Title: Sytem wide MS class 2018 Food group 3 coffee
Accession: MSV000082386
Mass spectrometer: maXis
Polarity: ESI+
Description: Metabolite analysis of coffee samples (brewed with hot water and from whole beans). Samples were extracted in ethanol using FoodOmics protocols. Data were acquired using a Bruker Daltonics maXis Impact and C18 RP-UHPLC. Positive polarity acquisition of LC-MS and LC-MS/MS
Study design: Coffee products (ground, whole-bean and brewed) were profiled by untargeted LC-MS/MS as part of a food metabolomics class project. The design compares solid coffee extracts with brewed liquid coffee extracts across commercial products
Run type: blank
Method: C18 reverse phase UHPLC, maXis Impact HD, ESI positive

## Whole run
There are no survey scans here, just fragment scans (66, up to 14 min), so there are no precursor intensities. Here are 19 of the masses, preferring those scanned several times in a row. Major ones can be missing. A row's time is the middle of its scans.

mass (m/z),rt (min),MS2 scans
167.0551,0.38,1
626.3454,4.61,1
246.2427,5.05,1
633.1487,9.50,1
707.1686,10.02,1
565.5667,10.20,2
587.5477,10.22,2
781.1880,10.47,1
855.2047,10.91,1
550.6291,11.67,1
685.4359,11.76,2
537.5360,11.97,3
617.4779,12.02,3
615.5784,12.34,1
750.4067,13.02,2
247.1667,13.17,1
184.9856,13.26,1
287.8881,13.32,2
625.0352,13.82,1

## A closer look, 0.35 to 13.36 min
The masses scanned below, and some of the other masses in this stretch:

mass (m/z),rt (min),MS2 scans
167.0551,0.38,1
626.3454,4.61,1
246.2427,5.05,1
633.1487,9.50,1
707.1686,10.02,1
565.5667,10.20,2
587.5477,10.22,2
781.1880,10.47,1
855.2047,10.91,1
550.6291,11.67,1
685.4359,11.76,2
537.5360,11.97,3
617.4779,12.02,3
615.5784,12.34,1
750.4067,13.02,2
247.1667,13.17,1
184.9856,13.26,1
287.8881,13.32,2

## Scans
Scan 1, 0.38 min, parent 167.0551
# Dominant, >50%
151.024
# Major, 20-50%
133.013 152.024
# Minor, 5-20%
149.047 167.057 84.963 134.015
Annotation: Tentative composition C5H11O6+. This spectrum alone may not be enough to confirm it. Estimated probability 0.62.
Chance of each structure for C5H10O6 [M+H]+: Xylonic acid, O=C(O)C(O)C(O)C(O)CO, p=19% | Xylan,Birch, OC1OC(O)C(O)C(O)C1O, p=3% | none of these, p=78%
Fragment ions: 133.013 C4H5O5+ | 151.024 C4H7O6+ loss of CH4

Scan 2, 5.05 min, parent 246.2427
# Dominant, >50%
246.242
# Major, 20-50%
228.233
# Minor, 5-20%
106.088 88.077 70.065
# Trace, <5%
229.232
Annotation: The ion is C14H32NO2+. This scan alone may not settle the call. Estimated probability 0.98.
Fragment ions: 228.233 C14H30NO+ loss of H2O | 246.242 precursor

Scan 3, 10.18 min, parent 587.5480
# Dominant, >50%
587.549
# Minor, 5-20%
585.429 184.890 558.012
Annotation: The ion is C36H72N2NaO2+. Another ion of the same compound would help confirm this.

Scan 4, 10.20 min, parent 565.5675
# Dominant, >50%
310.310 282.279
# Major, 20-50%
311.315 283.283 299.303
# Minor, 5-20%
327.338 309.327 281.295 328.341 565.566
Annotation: [M+H]+ of C36H72N2O2; a weak lead is N-[2-(hexadecanoylamino)ethyl]octadecanamide, CCCCCCCCCCCCCCCCCC(=O)NCCNC(=O)CCCCCCCCCCCCCCC or something close to it. Estimated probability 0.54. Class: Fatty Acyls.
Fragment ions: 281.295 C18H37N2+ | 282.279 C18H36NO+ | 309.327 C20H41N2+ | 310.310 C20H40NO+ | 327.338 C20H43N2O+ | 565.566 precursor

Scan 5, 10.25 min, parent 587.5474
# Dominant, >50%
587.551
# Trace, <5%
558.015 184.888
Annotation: Comes out with scan 4, and together they fit one molecule, C36H72N2O2, as [M+H]+ there and [M+Na]+ here. That would make the ion C36H72N2NaO2+.

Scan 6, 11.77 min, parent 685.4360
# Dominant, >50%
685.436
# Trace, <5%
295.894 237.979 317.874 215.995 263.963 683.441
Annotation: The ion is C42H63NaO4P+. Another ion of the same compound would help confirm this.

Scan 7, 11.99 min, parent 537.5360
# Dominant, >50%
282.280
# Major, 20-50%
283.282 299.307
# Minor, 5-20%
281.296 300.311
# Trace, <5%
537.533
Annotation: [M+H]+ of C34H68N2O2; a weak lead is N-[2-(hexadecanoylamino)ethyl]hexadecanamide, CCCCCCCCCCCCCCCC(=O)NCCNC(=O)CCCCCCCCCCCCCCC or something close to it. Estimated probability 0.68. Class: Fatty Acyls.
Fragment ions: 281.296 C18H37N2+ | 282.280 C18H36NO+ | 299.307 C18H39N2O+ | 537.533 precursor

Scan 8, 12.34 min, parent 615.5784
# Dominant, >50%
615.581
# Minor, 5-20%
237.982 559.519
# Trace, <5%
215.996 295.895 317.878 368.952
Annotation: Reads as inorganic or metal-containing ion. Estimated probability 0.80.

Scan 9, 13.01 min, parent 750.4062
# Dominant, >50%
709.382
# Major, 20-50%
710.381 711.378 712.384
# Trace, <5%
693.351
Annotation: Ranked ion formulas (unconfirmed): C37H61NNaO13+ 0.09.

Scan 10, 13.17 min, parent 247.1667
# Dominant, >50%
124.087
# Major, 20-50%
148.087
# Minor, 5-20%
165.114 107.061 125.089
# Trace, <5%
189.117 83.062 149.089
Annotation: Tentative composition C12H19N6+. Estimated probability 0.74.
Fragment ions: 107.061 C6H7N2+ loss of C6H12N4 | 124.087 C6H10N3+ loss of C6H9N3 | 148.087 C8H10N3+ loss of C4H9N3 | 165.114 C8H13N4+ loss of C4H6N2

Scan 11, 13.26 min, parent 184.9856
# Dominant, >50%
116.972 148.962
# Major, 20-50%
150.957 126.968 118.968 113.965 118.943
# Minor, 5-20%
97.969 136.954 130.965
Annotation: Reads as inorganic or metal-containing ion. Estimated probability 0.80.

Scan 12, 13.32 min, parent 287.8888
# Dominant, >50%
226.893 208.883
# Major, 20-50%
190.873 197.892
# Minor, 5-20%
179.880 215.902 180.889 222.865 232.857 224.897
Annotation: Reads as inorganic or metal-containing ion. Estimated probability 0.80.

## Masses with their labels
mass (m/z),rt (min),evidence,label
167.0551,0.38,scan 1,tentatively C5H11O6+
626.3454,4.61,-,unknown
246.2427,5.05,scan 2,probably C14H32NO2+
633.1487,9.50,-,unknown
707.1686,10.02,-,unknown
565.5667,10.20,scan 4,"tentatively N-[2-(hexadecanoylamino)ethyl]octadecanamide or an isomer, C36H72N2O2 [M+H]+, usually a lab contaminant"
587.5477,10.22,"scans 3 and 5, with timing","probably [M+Na]+ of the molecule that gives 565.5667 (tentatively N-[2-(hexadecanoylamino)ethyl]octadecanamide or an isomer), usually a lab contaminant"
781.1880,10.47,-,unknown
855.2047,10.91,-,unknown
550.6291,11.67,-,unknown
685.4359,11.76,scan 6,probably C42H63NaO4P+
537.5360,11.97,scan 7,"tentatively N-[2-(hexadecanoylamino)ethyl]hexadecanamide or an isomer, C34H68N2O2 [M+H]+, usually a lab contaminant"
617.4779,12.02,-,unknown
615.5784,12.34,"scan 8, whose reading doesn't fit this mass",unknown
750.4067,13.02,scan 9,unknown
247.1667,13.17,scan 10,tentatively C12H19N6+
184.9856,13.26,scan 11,probably an inorganic or metal-containing ion
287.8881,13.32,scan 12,probably an inorganic or metal-containing ion

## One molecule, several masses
- At 10.20 min, 2 masses probably come from one molecule, tentatively N-[2-(hexadecanoylamino)ethyl]octadecanamide or an isomer (C36H72N2O2), usually a lab contaminant: 565.5667 [M+H]+ and 587.5477 [M+Na]+.